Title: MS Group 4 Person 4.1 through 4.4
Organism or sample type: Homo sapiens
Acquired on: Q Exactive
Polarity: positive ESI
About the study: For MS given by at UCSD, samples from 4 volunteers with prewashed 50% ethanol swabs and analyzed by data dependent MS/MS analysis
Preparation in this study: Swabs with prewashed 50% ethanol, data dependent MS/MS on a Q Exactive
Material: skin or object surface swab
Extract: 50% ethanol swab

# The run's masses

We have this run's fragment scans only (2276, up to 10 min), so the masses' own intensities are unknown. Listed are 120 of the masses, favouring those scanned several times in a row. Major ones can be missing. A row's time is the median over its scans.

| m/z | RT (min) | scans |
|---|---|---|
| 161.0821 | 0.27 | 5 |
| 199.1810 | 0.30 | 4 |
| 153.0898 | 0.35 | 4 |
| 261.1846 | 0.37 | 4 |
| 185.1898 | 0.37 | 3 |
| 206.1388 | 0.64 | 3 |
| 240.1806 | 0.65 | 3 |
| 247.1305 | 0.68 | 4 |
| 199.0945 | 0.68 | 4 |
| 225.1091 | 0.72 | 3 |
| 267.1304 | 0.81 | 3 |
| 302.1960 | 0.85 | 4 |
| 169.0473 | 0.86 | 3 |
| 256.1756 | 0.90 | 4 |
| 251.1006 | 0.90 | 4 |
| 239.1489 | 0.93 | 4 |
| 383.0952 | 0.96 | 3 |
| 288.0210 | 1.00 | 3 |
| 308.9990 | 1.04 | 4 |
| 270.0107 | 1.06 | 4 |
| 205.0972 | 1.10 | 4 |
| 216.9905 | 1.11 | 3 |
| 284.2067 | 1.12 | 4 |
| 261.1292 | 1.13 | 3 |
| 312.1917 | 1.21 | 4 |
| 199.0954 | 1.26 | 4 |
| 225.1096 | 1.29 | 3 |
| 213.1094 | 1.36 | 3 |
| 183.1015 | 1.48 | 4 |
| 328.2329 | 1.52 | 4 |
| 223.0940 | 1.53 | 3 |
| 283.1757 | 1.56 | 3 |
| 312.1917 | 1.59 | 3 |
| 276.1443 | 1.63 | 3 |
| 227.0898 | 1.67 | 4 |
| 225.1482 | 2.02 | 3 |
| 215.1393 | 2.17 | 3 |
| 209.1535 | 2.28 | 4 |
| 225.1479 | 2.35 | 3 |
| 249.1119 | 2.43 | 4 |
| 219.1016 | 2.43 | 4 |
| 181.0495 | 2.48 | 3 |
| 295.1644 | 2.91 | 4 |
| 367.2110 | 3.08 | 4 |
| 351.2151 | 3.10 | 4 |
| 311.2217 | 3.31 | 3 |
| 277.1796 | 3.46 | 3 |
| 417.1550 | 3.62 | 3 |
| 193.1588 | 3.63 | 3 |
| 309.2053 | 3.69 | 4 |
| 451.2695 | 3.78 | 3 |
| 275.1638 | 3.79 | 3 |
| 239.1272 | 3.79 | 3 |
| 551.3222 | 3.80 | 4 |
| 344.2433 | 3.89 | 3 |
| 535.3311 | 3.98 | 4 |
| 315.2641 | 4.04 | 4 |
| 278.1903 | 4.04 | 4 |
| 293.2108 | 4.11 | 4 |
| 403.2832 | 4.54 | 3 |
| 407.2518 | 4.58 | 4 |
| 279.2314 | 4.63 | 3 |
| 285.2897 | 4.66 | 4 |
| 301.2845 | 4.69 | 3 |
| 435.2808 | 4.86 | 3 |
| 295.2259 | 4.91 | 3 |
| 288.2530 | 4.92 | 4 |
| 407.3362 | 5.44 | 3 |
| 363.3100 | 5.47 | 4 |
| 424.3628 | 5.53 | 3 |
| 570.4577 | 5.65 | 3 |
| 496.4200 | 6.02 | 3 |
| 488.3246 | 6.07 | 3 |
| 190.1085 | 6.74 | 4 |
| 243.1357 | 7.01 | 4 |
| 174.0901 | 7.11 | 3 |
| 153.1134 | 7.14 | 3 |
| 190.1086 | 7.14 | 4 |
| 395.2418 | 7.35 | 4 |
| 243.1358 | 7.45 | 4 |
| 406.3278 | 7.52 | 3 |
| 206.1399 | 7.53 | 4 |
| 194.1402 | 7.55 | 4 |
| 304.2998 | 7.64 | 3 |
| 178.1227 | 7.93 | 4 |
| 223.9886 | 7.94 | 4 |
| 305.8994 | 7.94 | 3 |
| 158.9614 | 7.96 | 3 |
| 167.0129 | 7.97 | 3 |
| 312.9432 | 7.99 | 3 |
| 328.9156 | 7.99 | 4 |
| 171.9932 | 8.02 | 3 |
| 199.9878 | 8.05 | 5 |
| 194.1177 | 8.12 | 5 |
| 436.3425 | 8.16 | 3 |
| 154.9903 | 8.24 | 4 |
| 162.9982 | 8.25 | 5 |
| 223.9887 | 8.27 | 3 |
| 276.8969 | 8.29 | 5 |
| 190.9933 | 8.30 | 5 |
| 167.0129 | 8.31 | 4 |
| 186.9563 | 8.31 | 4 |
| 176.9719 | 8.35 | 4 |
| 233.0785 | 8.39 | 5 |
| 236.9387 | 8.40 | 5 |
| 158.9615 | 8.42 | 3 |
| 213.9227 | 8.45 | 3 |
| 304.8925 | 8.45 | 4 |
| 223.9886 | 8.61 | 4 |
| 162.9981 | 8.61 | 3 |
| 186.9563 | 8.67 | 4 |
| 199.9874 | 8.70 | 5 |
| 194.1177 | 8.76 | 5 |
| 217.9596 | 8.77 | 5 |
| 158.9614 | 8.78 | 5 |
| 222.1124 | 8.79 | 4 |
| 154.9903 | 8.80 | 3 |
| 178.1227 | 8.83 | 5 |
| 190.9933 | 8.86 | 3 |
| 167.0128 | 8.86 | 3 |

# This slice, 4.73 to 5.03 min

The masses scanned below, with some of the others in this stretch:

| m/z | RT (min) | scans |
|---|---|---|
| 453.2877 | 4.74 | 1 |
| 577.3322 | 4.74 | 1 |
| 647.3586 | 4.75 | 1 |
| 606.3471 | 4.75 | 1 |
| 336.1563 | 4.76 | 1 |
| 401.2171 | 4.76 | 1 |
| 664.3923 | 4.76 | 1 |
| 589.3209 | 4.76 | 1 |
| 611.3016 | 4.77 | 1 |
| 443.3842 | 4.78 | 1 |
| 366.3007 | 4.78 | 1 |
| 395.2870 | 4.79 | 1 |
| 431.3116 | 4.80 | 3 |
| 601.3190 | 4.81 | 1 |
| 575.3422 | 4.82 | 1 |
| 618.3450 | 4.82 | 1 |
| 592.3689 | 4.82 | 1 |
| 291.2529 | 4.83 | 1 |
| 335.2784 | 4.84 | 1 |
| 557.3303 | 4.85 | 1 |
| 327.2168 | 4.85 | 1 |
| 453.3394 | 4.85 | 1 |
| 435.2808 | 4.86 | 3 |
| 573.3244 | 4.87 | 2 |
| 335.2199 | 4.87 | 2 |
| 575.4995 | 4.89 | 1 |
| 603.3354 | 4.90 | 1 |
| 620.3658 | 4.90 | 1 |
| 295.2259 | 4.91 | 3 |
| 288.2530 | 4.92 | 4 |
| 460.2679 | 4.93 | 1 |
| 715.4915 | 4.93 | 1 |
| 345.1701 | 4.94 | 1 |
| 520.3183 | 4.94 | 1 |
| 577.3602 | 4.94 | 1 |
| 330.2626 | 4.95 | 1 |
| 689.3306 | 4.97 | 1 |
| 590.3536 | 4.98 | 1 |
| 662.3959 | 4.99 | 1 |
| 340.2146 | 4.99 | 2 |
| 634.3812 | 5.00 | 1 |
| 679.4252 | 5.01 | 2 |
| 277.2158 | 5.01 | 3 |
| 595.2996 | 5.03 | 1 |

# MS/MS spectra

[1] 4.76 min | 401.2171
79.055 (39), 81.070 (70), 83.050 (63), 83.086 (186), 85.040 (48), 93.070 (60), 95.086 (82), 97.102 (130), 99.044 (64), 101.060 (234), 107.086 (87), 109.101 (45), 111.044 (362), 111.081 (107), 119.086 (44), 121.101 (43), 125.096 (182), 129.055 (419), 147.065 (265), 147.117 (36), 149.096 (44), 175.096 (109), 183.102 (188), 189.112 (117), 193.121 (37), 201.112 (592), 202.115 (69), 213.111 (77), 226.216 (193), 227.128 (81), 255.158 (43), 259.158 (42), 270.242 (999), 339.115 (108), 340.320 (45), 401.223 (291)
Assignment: Ion formula C20H33O8+; adduct and structure open. Confidence 0.91.
Fragment ions: 81.070 = C6H9+; 83.050 = C5H7O+; 83.086 = C6H11+; 93.070 = C7H9+; 95.086 = C7H11+; 97.102 = C7H13+; 99.044 = C5H7O2+; 101.060 = C5H9O2+; 107.086 = C8H11+; 109.101 = C8H13+; 111.044 = C6H7O2+; 111.081 = C7H11O+; 119.086 = C9H11+; 121.101 = C9H13+; 125.096 = C8H13O+; 129.055 = C6H9O3+; 147.065 = C6H11O4+; 149.096 = C10H13O+; 175.096 = C8H15O4+; 183.102 = C10H15O3+; 189.112 = C9H17O4+; 201.112 = C10H17O4+; 227.128 = C12H19O4+; 255.158 = C14H23O4+

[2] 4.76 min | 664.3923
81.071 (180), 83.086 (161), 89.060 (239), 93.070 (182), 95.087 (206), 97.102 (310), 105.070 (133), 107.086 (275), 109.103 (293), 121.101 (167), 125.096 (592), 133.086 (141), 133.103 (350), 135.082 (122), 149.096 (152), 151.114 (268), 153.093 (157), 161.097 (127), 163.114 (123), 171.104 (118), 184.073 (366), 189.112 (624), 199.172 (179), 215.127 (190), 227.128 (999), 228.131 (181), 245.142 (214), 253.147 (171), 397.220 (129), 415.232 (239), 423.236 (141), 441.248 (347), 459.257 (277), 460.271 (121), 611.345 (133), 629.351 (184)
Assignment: Fragments with one fitting formula: 133.086 C6H13O3+, 125.096 C8H13O+, 121.101 C9H13+, 107.086 C8H11+, 105.070 C8H9+, 97.102 C7H13+, 93.070 C7H9+, 89.060 C4H9O2+, 83.086 C6H11+. Possible markers: 89.060 (polyethylene glycol unit).

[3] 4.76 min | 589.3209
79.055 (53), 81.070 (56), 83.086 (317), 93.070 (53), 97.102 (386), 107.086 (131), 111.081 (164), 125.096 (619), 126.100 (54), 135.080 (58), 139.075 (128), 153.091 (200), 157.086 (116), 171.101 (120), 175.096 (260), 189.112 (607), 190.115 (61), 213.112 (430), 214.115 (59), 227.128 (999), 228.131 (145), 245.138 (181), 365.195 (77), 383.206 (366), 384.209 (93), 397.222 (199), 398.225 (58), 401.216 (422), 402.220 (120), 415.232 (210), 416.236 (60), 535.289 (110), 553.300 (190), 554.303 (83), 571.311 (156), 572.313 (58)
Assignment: Tentative composition C29H49O12+.
Fragment ions: 79.055 = C6H7+; 81.070 = C6H9+; 83.086 = C6H11+; 93.070 = C7H9+; 97.102 = C7H13+; 107.086 = C8H11+; 111.081 = C7H11O+; 125.096 = C8H13O+; 135.080 = C9H11O+; 139.075 = C8H11O2+; 153.091 = C9H13O2+; 157.086 = C8H13O3+; 171.101 = C9H15O3+; 175.096 = C8H15O4+; 189.112 = C9H17O4+; 213.112 = C11H17O4+; 227.128 = C12H19O4+; 245.138 = C12H21O5+; 365.195 = C20H29O6+; 383.206 = C20H31O7+; 397.222 = C21H33O7+; 401.216 = C20H33O8+; 415.232 = C21H35O8+; 535.289 = C29H43O9+; 553.300 = C29H45O10+; 571.311 = C29H47O11+

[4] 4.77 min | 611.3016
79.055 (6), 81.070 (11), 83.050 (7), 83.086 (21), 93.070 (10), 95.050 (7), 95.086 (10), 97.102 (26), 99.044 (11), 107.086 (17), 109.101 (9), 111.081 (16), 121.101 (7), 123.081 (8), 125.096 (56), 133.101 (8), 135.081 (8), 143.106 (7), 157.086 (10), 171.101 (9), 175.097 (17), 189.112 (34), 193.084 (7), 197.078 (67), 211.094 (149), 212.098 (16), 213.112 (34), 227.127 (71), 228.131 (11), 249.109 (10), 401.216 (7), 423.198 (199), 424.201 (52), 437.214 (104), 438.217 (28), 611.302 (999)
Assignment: Tentative composition C29H48NaO12+.
Fragment ions: 81.070 = C6H9+; 83.086 = C6H11+; 93.070 = C7H9+; 95.086 = C7H11+; 97.102 = C7H13+; 99.044 = C5H7O2+; 107.086 = C8H11+; 109.101 = C8H13+; 111.081 = C7H11O+; 123.081 = C8H11O+; 125.096 = C8H13O+; 157.086 = C8H13O3+; 171.101 = C9H15O3+; 175.097 = C8H15O4+; 189.112 = C9H17O4+; 197.078 = C8H14NaO4+; 211.094 = C9H16NaO4+; 213.112 = C11H17O4+; 227.127 = C12H19O4+; 249.109 = C12H18NaO4+; 423.198 = C20H32NaO8+; 437.214 = C21H34NaO8+; 611.302 = C29H48NaO12+ (precursor)

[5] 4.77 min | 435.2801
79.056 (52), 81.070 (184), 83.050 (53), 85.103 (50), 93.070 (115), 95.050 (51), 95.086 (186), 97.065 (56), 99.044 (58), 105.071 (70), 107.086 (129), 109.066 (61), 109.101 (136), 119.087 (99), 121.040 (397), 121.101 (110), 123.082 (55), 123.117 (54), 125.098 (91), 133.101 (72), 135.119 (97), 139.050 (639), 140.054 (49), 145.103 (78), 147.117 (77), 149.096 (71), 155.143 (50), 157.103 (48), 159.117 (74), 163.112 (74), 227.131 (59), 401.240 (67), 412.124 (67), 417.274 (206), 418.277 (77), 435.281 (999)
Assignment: Fragments with one fitting formula: 159.117 C12H15+, 155.143 C10H19O+, 147.117 C11H15+, 139.050 C6H7N2O2+, 133.101 C10H13+, 123.117 C9H15+, 121.101 C9H13+, 109.101 C8H13+, 107.086 C8H11+, 99.044 C5H7O2+, 97.065 C6H9O+, 95.086 C7H11+, 95.050 C6H7O+, 93.070 C7H9+, 83.050 C5H7O+, 81.070 C6H9+.

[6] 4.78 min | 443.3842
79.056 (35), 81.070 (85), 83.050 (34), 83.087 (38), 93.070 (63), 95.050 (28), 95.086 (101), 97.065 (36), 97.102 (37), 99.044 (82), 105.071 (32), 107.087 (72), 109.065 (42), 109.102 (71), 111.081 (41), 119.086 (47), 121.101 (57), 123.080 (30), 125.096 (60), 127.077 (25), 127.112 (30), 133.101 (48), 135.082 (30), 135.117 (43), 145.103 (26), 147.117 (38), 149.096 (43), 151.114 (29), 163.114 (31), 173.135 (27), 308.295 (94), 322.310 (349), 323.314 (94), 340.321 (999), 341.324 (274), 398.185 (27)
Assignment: Tentative composition C25H51N2O4+. Confidence 0.56.
Fragment ions: 81.070 = C6H9+; 93.070 = C7H9+; 95.086 = C7H11+; 99.044 = C5H7O2+; 109.065 = C7H9O+; 109.102 = C8H13+; 111.081 = C7H11O+; 119.086 = C9H11+; 121.101 = C9H13+; 125.096 = C8H13O+; 133.101 = C10H13+; 135.117 = C10H15+; 149.096 = C10H13O+; 308.295 = C20H38NO+; 322.310 = C21H40NO+; 340.321 = C21H42NO2+
Chance of each structure for C25H50N2O4 [M+H]+: CCCCCCC(O)CCCCCCCCCCC(=O)NCCC[N+](C)(C)CC(=O)[O-] (in silico), p=0.10; CCCCCCCCCCCCCCCC(O)CC(=O)NCCC[N+](C)(C)CC(=O)[O-] (in silico), p=0.04; other, p=0.86

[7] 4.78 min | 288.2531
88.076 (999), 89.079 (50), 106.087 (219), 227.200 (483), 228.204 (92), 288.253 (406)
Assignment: [M+H]+, C16H33NO3, C(CCCCC)CCCCCC(=O)N(CCO)CCO, Lauryl diethanolamide [level 2] The spectrum does not place double bonds or branches.
Fragment ions: 88.076 = C4H10NO+; 106.087 = C4H12NO2+; 227.200 = C14H27O2+; 288.253 = C16H34NO3+ (precursor)

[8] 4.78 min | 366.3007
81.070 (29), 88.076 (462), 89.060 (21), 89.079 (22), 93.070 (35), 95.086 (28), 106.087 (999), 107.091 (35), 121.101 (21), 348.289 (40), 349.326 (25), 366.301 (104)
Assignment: Tentatively the lipid FA 18:3 amide of diethanolamine (C22H39NO3, [M+H]+). Confidence 0.65.
Fragment ions: 88.076 = C4H10NO+; 106.087 = C4H12NO2+; 366.301 = C22H40NO3+ (precursor)

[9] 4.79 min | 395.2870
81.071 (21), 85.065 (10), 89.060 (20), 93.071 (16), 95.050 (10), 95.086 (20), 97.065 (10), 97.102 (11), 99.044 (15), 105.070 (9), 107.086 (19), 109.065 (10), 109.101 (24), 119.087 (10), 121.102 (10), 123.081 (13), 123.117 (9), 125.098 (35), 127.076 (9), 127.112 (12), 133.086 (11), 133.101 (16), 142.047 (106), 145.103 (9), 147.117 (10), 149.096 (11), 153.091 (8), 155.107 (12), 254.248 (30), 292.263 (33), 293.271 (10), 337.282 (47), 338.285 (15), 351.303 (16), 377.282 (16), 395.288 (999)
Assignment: C20H40N2NaO4+; most likely C20H40N2O4 as [M+Na]+. No structure assigned. This ion alone may not settle the call. Confidence 0.73.
Fragment ions: 81.071 = C6H9+; 85.065 = C5H9O+; 95.050 = C6H7O+; 95.086 = C7H11+; 97.065 = C6H9O+; 97.102 = C7H13+; 99.044 = C5H7O2+; 105.070 = C8H9+; 107.086 = C8H11+; 109.065 = C7H9O+; 109.101 = C8H13+; 121.102 = C9H13+; 123.081 = C8H11O+; 123.117 = C9H15+; 127.076 = C7H11O2+; 127.112 = C8H15O+; 133.101 = C10H13+; 142.047 = C4H9NNaO3+; 147.117 = C11H15+; 149.096 = C10H13O+; 153.091 = C9H13O2+; 155.107 = C9H15O2+; 254.248 = C16H32NO+; 292.263 = C19H34NO+; 337.282 = C18H38N2NaO2+; 395.288 = C20H40N2NaO4+ (precursor)

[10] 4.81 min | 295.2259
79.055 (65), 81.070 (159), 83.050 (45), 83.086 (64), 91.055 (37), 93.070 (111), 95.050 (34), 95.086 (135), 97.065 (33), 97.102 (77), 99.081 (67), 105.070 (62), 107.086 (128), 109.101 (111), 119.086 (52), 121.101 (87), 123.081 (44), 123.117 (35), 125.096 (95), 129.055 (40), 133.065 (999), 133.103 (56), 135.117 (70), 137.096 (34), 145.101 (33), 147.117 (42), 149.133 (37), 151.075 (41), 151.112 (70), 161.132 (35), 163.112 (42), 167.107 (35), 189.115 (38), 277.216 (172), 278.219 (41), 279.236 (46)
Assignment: C18H31O3+; most likely C18H30O3 as [M+H]+. No structure assigned. Confidence 0.92.
Fragment ions: 79.055 = C6H7+; 81.070 = C6H9+; 83.050 = C5H7O+; 83.086 = C6H11+; 93.070 = C7H9+; 95.086 = C7H11+; 97.102 = C7H13+; 99.081 = C6H11O+; 105.070 = C8H9+; 107.086 = C8H11+; 109.101 = C8H13+; 119.086 = C9H11+; 121.101 = C9H13+; 123.081 = C8H11O+; 125.096 = C8H13O+; 133.065 = C9H9O+; 135.117 = C10H15+; 147.117 = C11H15+; 151.075 = C9H11O2+; 151.112 = C10H15O+; 163.112 = C11H15O+; 277.216 = C18H29O2+

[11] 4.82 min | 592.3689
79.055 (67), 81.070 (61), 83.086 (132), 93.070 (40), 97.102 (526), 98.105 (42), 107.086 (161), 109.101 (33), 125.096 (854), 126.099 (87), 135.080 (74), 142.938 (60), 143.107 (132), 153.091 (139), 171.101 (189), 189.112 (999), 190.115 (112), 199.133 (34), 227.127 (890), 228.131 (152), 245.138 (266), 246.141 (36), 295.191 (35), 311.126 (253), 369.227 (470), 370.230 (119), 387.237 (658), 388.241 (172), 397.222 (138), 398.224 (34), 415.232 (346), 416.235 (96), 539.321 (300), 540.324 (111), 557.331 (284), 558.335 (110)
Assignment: C29H54NO11+; most likely C29H50O11 as [M+NH4]+. No structure assigned. Confidence 0.99.
Fragment ions: 79.055 = C6H7+; 81.070 = C6H9+; 83.086 = C6H11+; 93.070 = C7H9+; 97.102 = C7H13+; 107.086 = C8H11+; 125.096 = C8H13O+; 135.080 = C9H11O+; 143.107 = C8H15O2+; 153.091 = C9H13O2+; 171.101 = C9H15O3+; 189.112 = C9H17O4+; 227.127 = C12H19O4+; 245.138 = C12H21O5+; 369.227 = C20H33O6+; 387.237 = C20H35O7+; 415.232 = C21H35O8+; 539.321 = C29H47O9+; 557.331 = C29H49O10+

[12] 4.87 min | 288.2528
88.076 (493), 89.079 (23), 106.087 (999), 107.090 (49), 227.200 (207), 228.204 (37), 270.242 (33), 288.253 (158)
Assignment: Ion formula C16H34NO3+; adduct and structure open. Confidence 1.00. Class: Fatty Acyls.
Fragment ions: 88.076 = C4H10NO+; 106.087 = C4H12NO2+; 227.200 = C14H27O2+; 288.253 = C16H34NO3+ (precursor)

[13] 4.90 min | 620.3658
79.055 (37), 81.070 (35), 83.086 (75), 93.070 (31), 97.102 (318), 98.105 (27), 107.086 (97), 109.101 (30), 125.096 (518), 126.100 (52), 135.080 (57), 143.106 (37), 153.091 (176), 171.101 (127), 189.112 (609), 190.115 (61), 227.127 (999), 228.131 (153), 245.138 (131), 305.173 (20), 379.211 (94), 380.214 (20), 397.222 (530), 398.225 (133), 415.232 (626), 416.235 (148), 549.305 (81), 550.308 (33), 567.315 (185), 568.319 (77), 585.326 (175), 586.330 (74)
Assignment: Tentative composition C30H54NO12+.
Fragment ions: 83.086 = C6H11+; 97.102 = C7H13+; 107.086 = C8H11+; 125.096 = C8H13O+; 135.080 = C9H11O+; 153.091 = C9H13O2+; 171.101 = C9H15O3+; 189.112 = C9H17O4+; 227.127 = C12H19O4+; 245.138 = C12H21O5+; 397.222 = C21H33O7+; 415.232 = C21H35O8+; 549.305 = C30H45O9+; 567.315 = C30H47O10+; 585.326 = C30H49O11+

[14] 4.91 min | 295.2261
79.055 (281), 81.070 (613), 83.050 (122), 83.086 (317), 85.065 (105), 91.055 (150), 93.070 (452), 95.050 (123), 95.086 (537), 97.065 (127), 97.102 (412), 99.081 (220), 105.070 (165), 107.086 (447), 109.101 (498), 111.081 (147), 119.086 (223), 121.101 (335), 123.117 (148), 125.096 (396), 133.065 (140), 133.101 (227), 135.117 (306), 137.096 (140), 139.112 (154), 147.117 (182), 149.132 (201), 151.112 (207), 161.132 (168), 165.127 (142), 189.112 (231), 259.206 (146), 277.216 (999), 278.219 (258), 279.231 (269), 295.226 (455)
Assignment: Ion formula C18H31O3+; adduct and structure open. Confidence 1.00.
Fragment ions: 79.055 = C6H7+; 81.070 = C6H9+; 83.050 = C5H7O+; 83.086 = C6H11+; 85.065 = C5H9O+; 91.055 = C7H7+; 93.070 = C7H9+; 95.050 = C6H7O+; 95.086 = C7H11+; 97.065 = C6H9O+; 97.102 = C7H13+; 99.081 = C6H11O+; 105.070 = C8H9+; 107.086 = C8H11+; 109.101 = C8H13+; 111.081 = C7H11O+; 119.086 = C9H11+; 121.101 = C9H13+; 123.117 = C9H15+; 125.096 = C8H13O+; 133.065 = C9H9O+; 133.101 = C10H13+; 135.117 = C10H15+; 137.096 = C9H13O+; 139.112 = C9H15O+; 147.117 = C11H15+; 149.132 = C11H17+; 151.112 = C10H15O+; 161.132 = C12H17+; 165.127 = C11H17O+; 259.206 = C18H27O+; 277.216 = C18H29O2+; 295.226 = C18H31O3+ (precursor)

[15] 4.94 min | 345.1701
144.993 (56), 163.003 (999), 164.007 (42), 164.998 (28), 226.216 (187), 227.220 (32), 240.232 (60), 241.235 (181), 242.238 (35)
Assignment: C15H30NaO5S+; most likely C15H30O5S as [M+Na]+. No structure assigned. Confidence 0.98.
Fragment ions: 144.993 = C3H6NaO3S+
Chance of each structure for C15H30O5S [M+Na]+: 1-dodecanoyloxypropane-1-sulfonic acid, CCCCCCCCCCCC(=O)OC(CC)S(=O)(=O)O, p=0.06; 2-hydroxypropylsulfonyl dodecanoate, CCCCCCCCCCCC(=O)OS(=O)(=O)CC(C)O, p=0.04; other, p=0.90

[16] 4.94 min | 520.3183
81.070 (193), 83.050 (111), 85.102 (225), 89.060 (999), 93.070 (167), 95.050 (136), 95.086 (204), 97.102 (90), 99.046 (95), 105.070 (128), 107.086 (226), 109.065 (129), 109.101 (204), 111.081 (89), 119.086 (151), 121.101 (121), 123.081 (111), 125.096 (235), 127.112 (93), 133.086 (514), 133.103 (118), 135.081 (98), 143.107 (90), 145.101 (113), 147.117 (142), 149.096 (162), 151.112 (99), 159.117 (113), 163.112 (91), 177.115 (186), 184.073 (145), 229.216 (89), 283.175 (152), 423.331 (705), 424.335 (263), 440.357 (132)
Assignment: Fragments with one fitting formula: 159.117 C12H15+, 151.112 C10H15O+, 147.117 C11H15+, 145.101 C11H13+, 135.081 C9H11O+, 133.086 C6H13O3+, 127.112 C8H15O+, 125.096 C8H13O+, 123.081 C8H11O+, 121.101 C9H13+, 119.086 C9H11+, 111.081 C7H11O+, 109.101 C8H13+, 109.065 C7H9O+, 107.086 C8H11+, 105.070 C8H9+, 97.102 C7H13+, 95.086 C7H11+, 95.050 C6H7O+, 93.070 C7H9+, 89.060 C4H9O2+, 85.102 C6H13+, 81.070 C6H9+. Possible markers: 133.086 (polyethylene glycol unit), 89.060 (polyethylene glycol unit).

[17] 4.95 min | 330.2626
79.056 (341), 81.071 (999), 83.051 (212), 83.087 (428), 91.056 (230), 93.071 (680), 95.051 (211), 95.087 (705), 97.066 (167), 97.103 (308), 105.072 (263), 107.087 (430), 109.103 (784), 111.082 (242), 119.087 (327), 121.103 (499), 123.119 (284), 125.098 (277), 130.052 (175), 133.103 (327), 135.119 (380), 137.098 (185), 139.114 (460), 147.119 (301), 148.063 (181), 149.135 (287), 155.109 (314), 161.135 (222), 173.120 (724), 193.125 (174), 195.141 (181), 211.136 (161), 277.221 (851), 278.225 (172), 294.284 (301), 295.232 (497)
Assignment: Ion formula C18H36NO4+; adduct and structure open. A better scan would help confirm this. Much of the strong signal is not assigned to this ion.

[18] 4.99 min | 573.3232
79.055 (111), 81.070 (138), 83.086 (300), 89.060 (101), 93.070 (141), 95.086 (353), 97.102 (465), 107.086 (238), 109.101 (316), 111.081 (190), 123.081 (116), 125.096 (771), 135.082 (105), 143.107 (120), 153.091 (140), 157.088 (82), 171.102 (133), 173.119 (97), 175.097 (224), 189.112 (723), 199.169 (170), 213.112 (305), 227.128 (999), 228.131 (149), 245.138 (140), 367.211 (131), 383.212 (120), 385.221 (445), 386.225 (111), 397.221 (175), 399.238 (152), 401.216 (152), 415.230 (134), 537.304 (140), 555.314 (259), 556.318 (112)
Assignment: Precursor loses H2O to 555.314, 2 H2O to 537.304. Fragments with one fitting formula: 143.107 C8H15O2+, 125.096 C8H13O+, 123.081 C8H11O+, 111.081 C7H11O+, 109.101 C8H13+, 107.086 C8H11+, 97.102 C7H13+, 95.086 C7H11+, 93.070 C7H9+, 89.060 C4H9O2+, 83.086 C6H11+, 81.070 C6H9+, 79.055 C6H7+. Formula candidates: C27H50NaO11+ 0.10.

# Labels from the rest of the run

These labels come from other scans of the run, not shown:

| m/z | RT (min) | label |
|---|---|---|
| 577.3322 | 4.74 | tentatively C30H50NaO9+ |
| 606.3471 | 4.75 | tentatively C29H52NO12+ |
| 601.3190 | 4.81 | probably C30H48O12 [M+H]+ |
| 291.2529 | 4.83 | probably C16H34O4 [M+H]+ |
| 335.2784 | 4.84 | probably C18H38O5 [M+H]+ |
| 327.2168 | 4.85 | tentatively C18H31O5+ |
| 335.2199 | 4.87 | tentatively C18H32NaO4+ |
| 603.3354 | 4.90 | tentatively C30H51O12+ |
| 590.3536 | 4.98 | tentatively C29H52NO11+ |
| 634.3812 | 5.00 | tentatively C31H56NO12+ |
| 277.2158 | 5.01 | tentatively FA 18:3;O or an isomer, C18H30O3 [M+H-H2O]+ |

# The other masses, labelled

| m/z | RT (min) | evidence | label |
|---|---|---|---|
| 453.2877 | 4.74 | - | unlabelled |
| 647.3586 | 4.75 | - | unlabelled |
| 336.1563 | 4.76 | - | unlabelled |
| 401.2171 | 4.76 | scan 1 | C20H33O8+ |
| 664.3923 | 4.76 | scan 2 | unlabelled |
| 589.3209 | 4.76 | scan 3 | tentatively C29H49O12+ |
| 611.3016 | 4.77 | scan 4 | tentatively C29H48NaO12+ |
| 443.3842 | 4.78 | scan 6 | tentatively C25H51N2O4+ |
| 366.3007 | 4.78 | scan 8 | tentatively FA 18:3 amide of diethanolamine, C22H39NO3 [M+H]+ |
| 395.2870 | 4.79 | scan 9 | probably C20H40N2O4 [M+Na]+ |
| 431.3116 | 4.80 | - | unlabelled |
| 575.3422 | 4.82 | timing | probably [M+H]+ of the molecule that gives 592.3689 (C29H50O11) |
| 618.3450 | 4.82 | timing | probably [M+NH4]+ of the molecule that gives 601.3190 (C30H48O12) |
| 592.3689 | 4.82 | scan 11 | probably C29H50O11 [M+NH4]+ |
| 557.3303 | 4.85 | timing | probably [M+H-H2O]+ of the molecule that gives 592.3689 (C29H50O11) |
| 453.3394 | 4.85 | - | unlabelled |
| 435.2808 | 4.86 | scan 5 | unlabelled |
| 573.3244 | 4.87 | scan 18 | unlabelled |
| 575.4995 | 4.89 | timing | probably [2M+H]+ of the molecule that gives 288.2530 (putatively Lauryl diethanolamide or an isomer), usually a lab contaminant |
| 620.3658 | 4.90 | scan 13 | tentatively C30H54NO12+ |
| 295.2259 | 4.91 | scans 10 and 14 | probably C18H30O3 [M+H]+ |
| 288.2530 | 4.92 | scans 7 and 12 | putatively Lauryl diethanolamide or an isomer, C16H33NO3 [M+H]+, usually a lab contaminant |
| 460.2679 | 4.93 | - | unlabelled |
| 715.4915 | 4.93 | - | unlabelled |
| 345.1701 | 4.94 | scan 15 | probably C15H30O5S [M+Na]+ |
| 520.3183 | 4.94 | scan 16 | unlabelled |
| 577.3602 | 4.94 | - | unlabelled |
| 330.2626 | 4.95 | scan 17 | probably C18H36NO4+ (the spectrum may be mixed) |
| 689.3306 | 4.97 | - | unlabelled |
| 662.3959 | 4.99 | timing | probably [2M+NH4]+ of the molecule that gives 345.1701 (C15H30O5S) |
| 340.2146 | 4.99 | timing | probably [M+NH4]+ of the molecule that gives 345.1701 (C15H30O5S) |
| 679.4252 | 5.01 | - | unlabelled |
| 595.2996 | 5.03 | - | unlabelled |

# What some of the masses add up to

- At 4.81 min, 2 masses probably come from one molecule, C30H48O12: 601.3190 [M+H]+ and 618.3450 [M+NH4]+.
- At 4.82 min, 3 masses probably come from one molecule, C29H50O11: 592.3689 [M+NH4]+, 575.3422 [M+H]+ and 557.3303 [M+H-H2O]+.
- At 4.92 min, 2 masses probably come from one molecule, putatively Lauryl diethanolamide or an isomer (C16H33NO3), usually a lab contaminant: 288.2530 [M+H]+ and 575.4995 [2M+H]+.
- At 4.94 min, 3 masses probably come from one molecule, C15H30O5S: 345.1701 [M+Na]+, 340.2146 [M+NH4]+ and 662.3959 [2M+NH4]+.